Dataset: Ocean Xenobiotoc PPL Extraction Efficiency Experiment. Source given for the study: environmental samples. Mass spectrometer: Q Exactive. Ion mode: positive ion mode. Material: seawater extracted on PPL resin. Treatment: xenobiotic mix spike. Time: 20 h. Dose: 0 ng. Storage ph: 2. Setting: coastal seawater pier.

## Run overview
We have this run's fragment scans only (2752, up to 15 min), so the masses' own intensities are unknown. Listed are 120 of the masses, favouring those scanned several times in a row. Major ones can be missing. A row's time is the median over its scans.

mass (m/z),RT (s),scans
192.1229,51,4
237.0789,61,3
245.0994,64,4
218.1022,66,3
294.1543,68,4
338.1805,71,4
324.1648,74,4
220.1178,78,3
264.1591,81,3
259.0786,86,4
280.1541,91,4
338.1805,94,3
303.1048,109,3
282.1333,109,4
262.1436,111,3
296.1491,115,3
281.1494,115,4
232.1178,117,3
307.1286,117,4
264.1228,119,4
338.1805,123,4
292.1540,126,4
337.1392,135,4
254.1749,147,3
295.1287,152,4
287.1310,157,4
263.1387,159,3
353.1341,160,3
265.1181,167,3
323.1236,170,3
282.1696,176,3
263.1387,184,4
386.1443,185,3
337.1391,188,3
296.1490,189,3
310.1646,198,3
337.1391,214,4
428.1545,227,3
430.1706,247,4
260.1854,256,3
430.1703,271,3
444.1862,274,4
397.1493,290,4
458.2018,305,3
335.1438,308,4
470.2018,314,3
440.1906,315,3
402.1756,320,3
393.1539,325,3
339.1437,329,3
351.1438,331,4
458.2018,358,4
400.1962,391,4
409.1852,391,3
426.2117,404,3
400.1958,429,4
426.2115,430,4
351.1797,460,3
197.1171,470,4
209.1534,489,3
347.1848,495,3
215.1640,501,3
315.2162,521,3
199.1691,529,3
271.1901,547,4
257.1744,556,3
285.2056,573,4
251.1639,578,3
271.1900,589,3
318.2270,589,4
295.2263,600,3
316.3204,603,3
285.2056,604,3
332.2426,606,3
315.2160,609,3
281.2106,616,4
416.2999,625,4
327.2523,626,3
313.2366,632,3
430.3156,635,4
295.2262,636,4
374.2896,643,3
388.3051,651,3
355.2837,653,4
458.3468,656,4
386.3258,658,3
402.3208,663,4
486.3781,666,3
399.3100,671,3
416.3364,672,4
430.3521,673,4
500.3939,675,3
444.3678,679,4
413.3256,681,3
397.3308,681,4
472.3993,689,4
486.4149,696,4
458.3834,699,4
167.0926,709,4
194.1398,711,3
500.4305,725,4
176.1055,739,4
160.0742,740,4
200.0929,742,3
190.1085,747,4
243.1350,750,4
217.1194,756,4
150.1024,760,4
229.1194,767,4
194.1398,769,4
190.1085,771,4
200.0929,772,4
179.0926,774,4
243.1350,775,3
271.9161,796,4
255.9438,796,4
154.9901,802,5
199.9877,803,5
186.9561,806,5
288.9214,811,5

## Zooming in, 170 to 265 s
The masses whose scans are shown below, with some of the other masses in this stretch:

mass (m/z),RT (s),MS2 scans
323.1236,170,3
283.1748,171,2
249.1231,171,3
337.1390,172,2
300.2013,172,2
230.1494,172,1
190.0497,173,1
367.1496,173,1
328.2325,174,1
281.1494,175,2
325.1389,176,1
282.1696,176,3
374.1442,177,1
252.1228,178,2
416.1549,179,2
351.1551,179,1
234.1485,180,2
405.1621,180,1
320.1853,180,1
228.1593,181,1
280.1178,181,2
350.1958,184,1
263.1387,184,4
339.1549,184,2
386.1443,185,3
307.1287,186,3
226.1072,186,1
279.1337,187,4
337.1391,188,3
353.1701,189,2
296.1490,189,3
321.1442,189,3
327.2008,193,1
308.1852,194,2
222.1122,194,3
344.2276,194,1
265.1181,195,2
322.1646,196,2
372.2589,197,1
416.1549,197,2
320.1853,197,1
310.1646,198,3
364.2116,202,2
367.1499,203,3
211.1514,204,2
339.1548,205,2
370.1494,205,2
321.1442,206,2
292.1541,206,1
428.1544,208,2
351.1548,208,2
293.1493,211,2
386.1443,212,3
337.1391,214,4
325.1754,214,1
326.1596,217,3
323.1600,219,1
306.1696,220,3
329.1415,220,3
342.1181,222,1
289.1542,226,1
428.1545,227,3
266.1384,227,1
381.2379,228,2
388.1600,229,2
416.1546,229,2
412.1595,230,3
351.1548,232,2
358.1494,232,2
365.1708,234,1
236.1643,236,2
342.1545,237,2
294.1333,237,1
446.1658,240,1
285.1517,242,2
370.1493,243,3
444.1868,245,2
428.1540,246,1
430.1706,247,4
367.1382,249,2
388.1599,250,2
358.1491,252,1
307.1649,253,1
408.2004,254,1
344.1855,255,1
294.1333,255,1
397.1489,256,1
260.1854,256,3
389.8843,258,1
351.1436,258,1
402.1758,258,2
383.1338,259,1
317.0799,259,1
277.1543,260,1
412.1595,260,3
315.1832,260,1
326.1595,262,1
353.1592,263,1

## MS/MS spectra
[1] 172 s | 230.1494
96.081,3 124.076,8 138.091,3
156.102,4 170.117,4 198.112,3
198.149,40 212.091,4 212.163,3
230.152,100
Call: By mass alone: 138.091 C8H12NO+, 124.076 C7H10NO+, 96.081 C6H10N+.

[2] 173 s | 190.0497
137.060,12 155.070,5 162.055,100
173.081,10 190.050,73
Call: [M+H]+ of C10H7NO3; best candidate, uncertain: Kynurenic acid, O=C(O)c1cc(=O)c2ccccc2[nH]1.
Peak formulas, by exact mass:
  162.055 C9H8NO2+
  190.050 C10H8NO3+ precursor
Candidates for C10H7NO3 [M+H]+, with the chance of each:
  Kynurenic acid, O=C(O)c1cc(=O)c2ccccc2[nH]1: 63%
  8-hydroxy-2-quinolinecarboxylic acid, O=C(O)c1ccc2cccc(O)c2n1: 6%
  not listed: 31%

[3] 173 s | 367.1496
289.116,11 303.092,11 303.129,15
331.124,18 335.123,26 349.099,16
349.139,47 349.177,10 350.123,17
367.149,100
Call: Best ion formula, uncertain: C17H23N2O7+. This spectrum alone may not be enough to confirm it.

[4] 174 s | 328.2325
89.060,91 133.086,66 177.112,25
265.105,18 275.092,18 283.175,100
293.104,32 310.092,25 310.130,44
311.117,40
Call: C14H34NO7+; most likely C14H30O7 as [M+NH4]+. No structure assigned.

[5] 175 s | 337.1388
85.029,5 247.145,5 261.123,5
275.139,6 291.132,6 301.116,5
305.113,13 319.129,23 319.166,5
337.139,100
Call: Ion formula C16H21N2O6+; adduct and structure open.

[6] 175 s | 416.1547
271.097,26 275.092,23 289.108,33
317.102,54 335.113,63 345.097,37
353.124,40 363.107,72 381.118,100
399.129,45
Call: C18H26NO10+; most likely C18H22O10 as [M+NH4]+. No structure assigned.
Peak formulas, by exact mass:
  271.097 C16H15O4+
  275.092 C15H15O5+
  289.108 C16H17O5+
  317.102 C17H17O6+
  335.113 C17H19O7+
  345.097 C18H17O7+
  353.124 C17H21O8+
  399.129 C18H23O10+

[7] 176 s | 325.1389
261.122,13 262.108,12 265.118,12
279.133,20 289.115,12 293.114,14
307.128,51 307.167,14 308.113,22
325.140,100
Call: Ion formula C15H21N2O6+; adduct and structure open.
Peak formulas, by exact mass:
  262.108 C14H16NO4+
  265.118 C13H17N2O4+
  293.114 C14H17N2O5+
  308.113 C15H18NO6+
  325.140 C15H21N2O6+ precursor

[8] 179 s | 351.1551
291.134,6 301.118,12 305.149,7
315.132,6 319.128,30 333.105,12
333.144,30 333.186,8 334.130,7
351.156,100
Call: Best ion formula, uncertain: C17H23N2O6+.

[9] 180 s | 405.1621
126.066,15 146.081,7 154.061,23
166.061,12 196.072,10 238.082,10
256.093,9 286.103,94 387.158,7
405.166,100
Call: By mass alone: 154.061 C6H8N3O2+, 146.081 C6H12NO3+, 126.066 C5H8N3O+. Candidate ion formulas, none certain: C16H21N8O5+, score 0.14.

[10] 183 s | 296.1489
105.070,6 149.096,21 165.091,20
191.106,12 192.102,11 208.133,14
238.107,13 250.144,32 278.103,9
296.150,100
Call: C15H22NO5+; most likely C15H21NO5 as [M+H]+. No structure assigned.
Peak formulas, by exact mass:
  105.070 C8H9+
  149.096 C10H13O+
  165.091 C10H13O2+
  191.106 C12H15O2+
  192.102 C11H14NO2+
  208.133 C12H18NO2+
  238.107 C12H16NO4+
  250.144 C14H20NO3+
  296.150 C15H22NO5+ precursor

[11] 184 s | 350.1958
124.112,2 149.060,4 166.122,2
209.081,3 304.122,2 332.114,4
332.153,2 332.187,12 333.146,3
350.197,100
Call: Best ion formula, uncertain: C19H28NO5+.
Peak formulas, by exact mass:
  124.112 C8H14N+
  149.060 C9H9O2+
  166.122 C10H16NO+
  209.081 C11H13O4+
  332.187 C19H26NO4+
  350.197 C19H28NO5+ precursor

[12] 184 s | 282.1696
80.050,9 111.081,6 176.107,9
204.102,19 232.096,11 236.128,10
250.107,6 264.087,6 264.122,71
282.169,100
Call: C15H24NO4+; most likely C15H23NO4 as [M+H]+. No structure assigned.

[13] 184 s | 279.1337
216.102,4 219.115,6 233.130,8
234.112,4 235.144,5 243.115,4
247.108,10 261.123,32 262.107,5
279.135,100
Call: Best ion formula, uncertain: C14H19N2O4+.
Peak formulas, by exact mass:
  216.102 C13H14NO2+
  233.130 C13H17N2O2+
  234.112 C13H16NO3+
  235.144 C13H19N2O2+
  247.108 C13H15N2O3+
  261.123 C14H17N2O3+
  279.135 C14H19N2O4+ precursor

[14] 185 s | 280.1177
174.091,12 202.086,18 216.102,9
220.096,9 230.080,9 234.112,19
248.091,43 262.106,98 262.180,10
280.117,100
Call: Best ion formula, uncertain: C14H18NO5+. This spectrum alone may not be enough to confirm it.

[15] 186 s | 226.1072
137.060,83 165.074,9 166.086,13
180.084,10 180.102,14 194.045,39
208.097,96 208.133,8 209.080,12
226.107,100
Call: C11H16NO4+; most likely C11H15NO4 as [M+H]+. No structure assigned.
Peak formulas, by exact mass:
  137.060 C8H9O2+
  166.086 C9H12NO2+
  180.102 C10H14NO2+
  208.097 C11H14NO3+
  209.080 C11H13O4+
  226.107 C11H16NO4+ precursor

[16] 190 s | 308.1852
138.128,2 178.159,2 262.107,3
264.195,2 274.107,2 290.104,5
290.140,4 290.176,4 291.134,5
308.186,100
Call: Best ion formula, uncertain: C17H26NO4+.

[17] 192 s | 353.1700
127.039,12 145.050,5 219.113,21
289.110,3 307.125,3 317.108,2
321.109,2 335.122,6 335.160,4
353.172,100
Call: Best ion formula, uncertain: C17H25N2O6+. This scan alone may not settle the call.
Peak formulas, by exact mass:
  127.039 C6H7O3+
  145.050 C6H9O4+
  219.113 C12H15N2O2+
  335.160 C17H23N2O5+
  353.172 C17H25N2O6+ precursor

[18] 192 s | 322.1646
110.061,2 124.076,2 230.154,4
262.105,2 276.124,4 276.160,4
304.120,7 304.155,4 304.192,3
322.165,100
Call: C17H24NO5+; most likely C17H23NO5 as [M+H]+. No structure assigned.
Peak formulas, by exact mass:
  110.061 C6H8NO+
  124.076 C7H10NO+
  230.154 C15H20NO+
  276.124 C15H18NO4+
  276.160 C16H22NO3+
  304.155 C17H22NO4+
  322.165 C17H24NO5+ precursor

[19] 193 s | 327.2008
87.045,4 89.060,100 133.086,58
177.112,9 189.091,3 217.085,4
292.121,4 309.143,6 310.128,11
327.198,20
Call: Tentatively heptaethylene glycol, OCCOCCOCCOCCOCCOCCOCCO or a related isomer (C14H30O8, [M+H]+).
Peak formulas, by exact mass:
  89.060 C4H9O2+
  177.112 C8H17O4+
Candidates for C14H30O8 [M+H]+, with the chance of each:
  heptaethylene glycol, OCCOCCOCCOCCOCCOCCOCCO: 14%
  not listed: 86%

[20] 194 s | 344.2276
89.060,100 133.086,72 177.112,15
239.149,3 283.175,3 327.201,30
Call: Appears at about the same time as scan 19, and the two masses fit one molecule, C14H30O8, as [M+H]+ there and [M+NH4]+ here. [M+NH4]+ of C14H30O8: heptaethylene glycol, OCCOCCOCCOCCOCCOCCOCCO. Likely class: Organooxygen compounds.
Peak formulas, by exact mass:
  89.060 C4H9O2+
  177.112 C8H17O4+
Candidates for C14H30O8 [M+NH4]+, with the chance of each:
  heptaethylene glycol, OCCOCCOCCOCCOCCOCCOCCO: 96%
  not listed: 4%

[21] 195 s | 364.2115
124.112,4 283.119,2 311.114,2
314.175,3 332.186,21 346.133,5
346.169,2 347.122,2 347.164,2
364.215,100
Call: C20H30NO5+; most likely C20H29NO5 as [M+H]+. No structure assigned.
Peak formulas, by exact mass:
  124.112 C8H14N+
  314.175 C19H24NO3+
  332.186 C19H26NO4+
  364.215 C20H30NO5+ precursor

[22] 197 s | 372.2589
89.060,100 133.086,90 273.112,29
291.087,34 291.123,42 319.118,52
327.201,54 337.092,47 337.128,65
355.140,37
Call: Ion formula C16H38NO8+; adduct and structure open. This scan alone may not settle the call. Some main peaks are unassigned, so the spectrum may be mixed.

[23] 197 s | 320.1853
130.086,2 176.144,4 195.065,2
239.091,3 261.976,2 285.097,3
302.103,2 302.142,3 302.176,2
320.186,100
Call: Best ion formula, uncertain: C18H26NO4+. This scan alone may not settle the call.
Peak formulas, by exact mass:
  130.086 C6H12NO2+
  176.144 C12H18N+
  195.065 C10H11O4+
  302.176 C18H24NO3+
  320.186 C18H26NO4+ precursor

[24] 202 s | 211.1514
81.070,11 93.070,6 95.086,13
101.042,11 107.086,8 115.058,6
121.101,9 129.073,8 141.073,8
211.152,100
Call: By mass alone: 121.101 C9H13+, 107.086 C8H11+, 95.086 C7H11+, 93.070 C7H9+, 81.070 C6H9+.

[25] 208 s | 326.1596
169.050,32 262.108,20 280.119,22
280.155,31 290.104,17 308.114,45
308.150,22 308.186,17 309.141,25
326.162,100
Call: Ion formula C16H24NO6+; adduct and structure open.
Peak formulas, by exact mass:
  169.050 C8H9O4+
  262.108 C14H16NO4+
  280.119 C14H18NO5+
  280.155 C15H22NO4+
  308.150 C16H22NO5+
  326.162 C16H24NO6+ precursor

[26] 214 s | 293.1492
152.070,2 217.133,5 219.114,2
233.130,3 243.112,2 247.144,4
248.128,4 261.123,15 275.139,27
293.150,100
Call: C15H21N2O4+; most likely C15H20N2O4 as [M+H]+. No structure assigned.
Peak formulas, by exact mass:
  152.070 C8H10NO2+
  217.133 C13H17N2O+
  233.130 C13H17N2O2+
  243.112 C14H15N2O2+
  247.144 C14H19N2O2+
  248.128 C14H18NO3+
  261.123 C14H17N2O3+
  293.150 C15H21N2O4+ precursor
Candidates for C15H20N2O4 [M+H]+, with the chance of each:
  Bripiodionen, CC(C)C1OC(=C2C(=O)C(CC(N)=O)N=C2O)C=CC1C: 6%
  Epiderstatin, CC1CC(C)C(O)=NC1=CC(=O)CC1CC(=O)N=C(O)C1: 5%
  not listed: 89%

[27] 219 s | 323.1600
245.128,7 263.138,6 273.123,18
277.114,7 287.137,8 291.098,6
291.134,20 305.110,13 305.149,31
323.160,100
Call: Ion formula C16H23N2O5+; adduct and structure open.

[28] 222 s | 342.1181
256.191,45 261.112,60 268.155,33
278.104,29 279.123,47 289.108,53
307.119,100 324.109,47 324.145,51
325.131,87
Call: Best ion formula, uncertain: C15H20NO8+.

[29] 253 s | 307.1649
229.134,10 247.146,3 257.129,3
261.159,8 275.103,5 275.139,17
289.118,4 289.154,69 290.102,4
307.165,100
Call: C16H23N2O4+; most likely C16H22N2O4 as [M+H]+. No structure assigned.

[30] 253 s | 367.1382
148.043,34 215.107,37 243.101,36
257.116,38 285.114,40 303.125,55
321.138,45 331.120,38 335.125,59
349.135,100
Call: No annotation.

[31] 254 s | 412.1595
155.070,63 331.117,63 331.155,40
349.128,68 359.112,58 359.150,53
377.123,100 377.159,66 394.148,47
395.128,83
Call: C19H26NO9+; most likely C19H22O9 as [M+NH4]+. No structure assigned.
Peak formulas, by exact mass:
  155.070 C8H11O3+
  349.128 C18H21O7+
  377.123 C19H21O8+

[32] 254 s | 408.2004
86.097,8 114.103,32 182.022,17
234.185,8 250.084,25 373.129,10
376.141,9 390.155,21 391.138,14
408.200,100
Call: By mass alone: 114.103 C5H12N3+, 86.097 C5H12N+. Possible markers: 86.097 (leucine or isoleucine immonium).

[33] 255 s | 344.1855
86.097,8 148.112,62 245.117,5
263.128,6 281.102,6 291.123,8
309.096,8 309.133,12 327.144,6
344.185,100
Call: Best ion formula, uncertain: C20H26NO4+.
Peak formulas, by exact mass:
  86.097 C5H12N+
  148.112 C10H14N+
  245.117 C15H17O3+
  263.128 C15H19O4+
  344.185 C20H26NO4+ precursor

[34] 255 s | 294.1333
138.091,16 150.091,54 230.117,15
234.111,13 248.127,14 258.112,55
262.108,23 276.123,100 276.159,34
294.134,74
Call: C15H20NO5+; most likely C15H19NO5 as [M+H]+. No structure assigned.
Peak formulas, by exact mass:
  138.091 C8H12NO+
  150.091 C9H12NO+
  230.117 C14H16NO2+
  262.108 C14H16NO4+
  276.123 C15H18NO4+
  294.134 C15H20NO5+ precursor

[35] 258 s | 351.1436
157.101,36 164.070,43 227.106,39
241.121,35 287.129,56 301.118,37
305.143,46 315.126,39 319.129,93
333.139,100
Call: Precursor loses CH2O2 + H2O to 287.129. By mass alone: 157.101 C12H13+.

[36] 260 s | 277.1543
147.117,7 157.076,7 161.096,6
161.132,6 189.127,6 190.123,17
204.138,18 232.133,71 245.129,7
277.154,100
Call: C15H21N2O3+; most likely C15H20N2O3 as [M+H]+. No structure assigned.
Peak formulas, by exact mass:
  147.117 C11H15+
  157.076 C10H9N2+
  161.096 C11H13O+
  161.132 C12H17+
  189.127 C13H17O+
  190.123 C12H16NO+
  204.138 C13H18NO+
  232.133 C14H18NO2+
  245.129 C14H17N2O2+
  277.154 C15H21N2O3+ precursor

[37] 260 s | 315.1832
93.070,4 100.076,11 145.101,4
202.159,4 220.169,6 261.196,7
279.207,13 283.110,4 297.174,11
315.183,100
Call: Precursor loses H2O to 297.174, HCl to 279.207. By mass alone: 145.101 C11H13+, 100.076 C5H10NO+, 93.070 C7H9+.

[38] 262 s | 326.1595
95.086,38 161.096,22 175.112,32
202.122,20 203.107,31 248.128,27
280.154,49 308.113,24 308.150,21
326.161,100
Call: C16H24NO6+; most likely C16H23NO6 as [M+H]+. No structure assigned.
Peak formulas, by exact mass:
  95.086 C7H11+
  161.096 C11H13O+
  175.112 C12H15O+
  202.122 C13H16NO+
  203.107 C13H15O2+
  248.128 C14H18NO3+
  308.150 C16H22NO5+
  326.161 C16H24NO6+ precursor

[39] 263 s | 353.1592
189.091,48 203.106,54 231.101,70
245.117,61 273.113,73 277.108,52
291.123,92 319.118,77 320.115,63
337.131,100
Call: C18H25O7+; most likely C18H24O7 as [M+H]+. No structure assigned.
Peak formulas, by exact mass:
  189.091 C12H13O2+
  203.106 C13H15O2+
  245.117 C15H17O3+
  273.113 C16H17O4+
  277.108 C15H17O5+
  291.123 C16H19O5+
  319.118 C17H19O6+

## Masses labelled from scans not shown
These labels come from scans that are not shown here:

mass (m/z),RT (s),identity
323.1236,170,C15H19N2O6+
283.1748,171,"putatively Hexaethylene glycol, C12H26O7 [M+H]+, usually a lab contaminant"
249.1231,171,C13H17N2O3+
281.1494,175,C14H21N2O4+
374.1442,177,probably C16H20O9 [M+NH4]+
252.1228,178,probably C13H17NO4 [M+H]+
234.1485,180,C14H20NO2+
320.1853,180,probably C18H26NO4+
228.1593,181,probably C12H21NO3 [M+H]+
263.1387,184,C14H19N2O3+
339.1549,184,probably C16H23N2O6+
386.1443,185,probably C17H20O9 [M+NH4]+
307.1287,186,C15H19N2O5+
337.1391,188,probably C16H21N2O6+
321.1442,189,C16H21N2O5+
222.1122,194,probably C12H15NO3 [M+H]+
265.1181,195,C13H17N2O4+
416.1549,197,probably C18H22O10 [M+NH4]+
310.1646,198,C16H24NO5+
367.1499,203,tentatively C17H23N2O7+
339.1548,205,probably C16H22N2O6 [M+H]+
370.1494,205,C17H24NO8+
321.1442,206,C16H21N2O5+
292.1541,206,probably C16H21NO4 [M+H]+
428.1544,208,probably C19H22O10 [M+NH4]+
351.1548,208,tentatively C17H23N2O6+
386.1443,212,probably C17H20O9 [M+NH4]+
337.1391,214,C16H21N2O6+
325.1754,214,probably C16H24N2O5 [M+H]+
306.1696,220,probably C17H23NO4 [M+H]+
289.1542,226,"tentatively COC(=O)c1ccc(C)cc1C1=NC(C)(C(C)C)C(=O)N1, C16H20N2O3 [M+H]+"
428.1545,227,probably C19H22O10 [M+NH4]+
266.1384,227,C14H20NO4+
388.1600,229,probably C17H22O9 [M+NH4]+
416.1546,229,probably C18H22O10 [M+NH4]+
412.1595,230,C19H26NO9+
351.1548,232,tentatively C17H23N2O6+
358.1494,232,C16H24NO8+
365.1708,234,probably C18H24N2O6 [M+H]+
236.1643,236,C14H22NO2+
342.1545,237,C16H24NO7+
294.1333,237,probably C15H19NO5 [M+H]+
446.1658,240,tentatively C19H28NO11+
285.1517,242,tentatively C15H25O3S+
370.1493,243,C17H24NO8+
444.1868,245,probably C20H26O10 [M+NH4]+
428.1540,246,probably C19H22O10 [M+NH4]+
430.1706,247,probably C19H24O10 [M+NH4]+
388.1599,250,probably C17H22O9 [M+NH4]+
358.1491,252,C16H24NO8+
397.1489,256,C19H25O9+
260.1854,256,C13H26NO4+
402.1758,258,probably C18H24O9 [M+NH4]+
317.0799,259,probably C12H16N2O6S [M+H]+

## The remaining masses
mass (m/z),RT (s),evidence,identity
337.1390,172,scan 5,probably C16H21N2O6+
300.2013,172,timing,"probably [M+NH4]+ of the molecule that gives 283.1748 (putatively Hexaethylene glycol), usually a lab contaminant"
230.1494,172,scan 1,not assigned
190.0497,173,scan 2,"tentatively Kynurenic acid, C10H7NO3 [M+H]+"
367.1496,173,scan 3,tentatively C17H23N2O7+
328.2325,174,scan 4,probably C14H30O7 [M+NH4]+
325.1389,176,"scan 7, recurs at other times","C15H21N2O6+ (perhaps background, or a peak's tail)"
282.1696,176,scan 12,probably C15H23NO4 [M+H]+
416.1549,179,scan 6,probably C18H22O10 [M+NH4]+
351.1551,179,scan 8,tentatively C17H23N2O6+
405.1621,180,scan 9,not assigned
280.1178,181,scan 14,tentatively C14H18NO5+
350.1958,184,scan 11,tentatively C19H28NO5+
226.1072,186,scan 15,probably C11H15NO4 [M+H]+
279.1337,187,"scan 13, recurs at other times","tentatively C14H19N2O4+ (perhaps background, or a peak's tail)"
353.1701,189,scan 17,tentatively C17H25N2O6+
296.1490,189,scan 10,probably C15H21NO5 [M+H]+
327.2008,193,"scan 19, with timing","probably [M+H]+ of the molecule that gives 344.2276 (heptaethylene glycol), usually a lab contaminant"
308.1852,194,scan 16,tentatively C17H26NO4+
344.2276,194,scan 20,"heptaethylene glycol, C14H30O8 [M+NH4]+, usually a lab contaminant"
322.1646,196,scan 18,probably C17H23NO5 [M+H]+
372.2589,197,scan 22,probably C16H38NO8+ (the spectrum may be mixed)
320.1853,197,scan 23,tentatively C18H26NO4+
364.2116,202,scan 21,probably C20H29NO5 [M+H]+
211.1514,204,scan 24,not assigned
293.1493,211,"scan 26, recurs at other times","probably C15H20N2O4 [M+H]+ (perhaps background, or a peak's tail)"
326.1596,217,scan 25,C16H24NO6+
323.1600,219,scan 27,probably C16H23N2O5+
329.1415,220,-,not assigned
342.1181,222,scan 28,tentatively C15H20NO8+
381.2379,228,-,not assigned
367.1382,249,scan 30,not assigned
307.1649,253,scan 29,probably C16H22N2O4 [M+H]+
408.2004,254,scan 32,not assigned
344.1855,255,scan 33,tentatively C20H26NO4+
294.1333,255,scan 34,probably C15H19NO5 [M+H]+
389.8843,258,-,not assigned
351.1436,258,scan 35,not assigned
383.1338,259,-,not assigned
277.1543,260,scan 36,probably C15H20N2O3 [M+H]+
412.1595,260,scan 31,probably C19H22O9 [M+NH4]+
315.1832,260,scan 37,not assigned
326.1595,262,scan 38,probably C16H23NO6 [M+H]+
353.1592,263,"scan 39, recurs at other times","probably C18H24O7 [M+H]+ (perhaps background, or a peak's tail)"

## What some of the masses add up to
- At 171 s, 2 masses probably come from one molecule, putatively Hexaethylene glycol (C12H26O7), usually a lab contaminant: 283.1748 [M+H]+ and 300.2013 [M+NH4]+.
- At 194 s, 2 masses probably come from one molecule, heptaethylene glycol (C14H30O8), usually a lab contaminant: 344.2276 [M+NH4]+ and 327.2008 [M+H]+.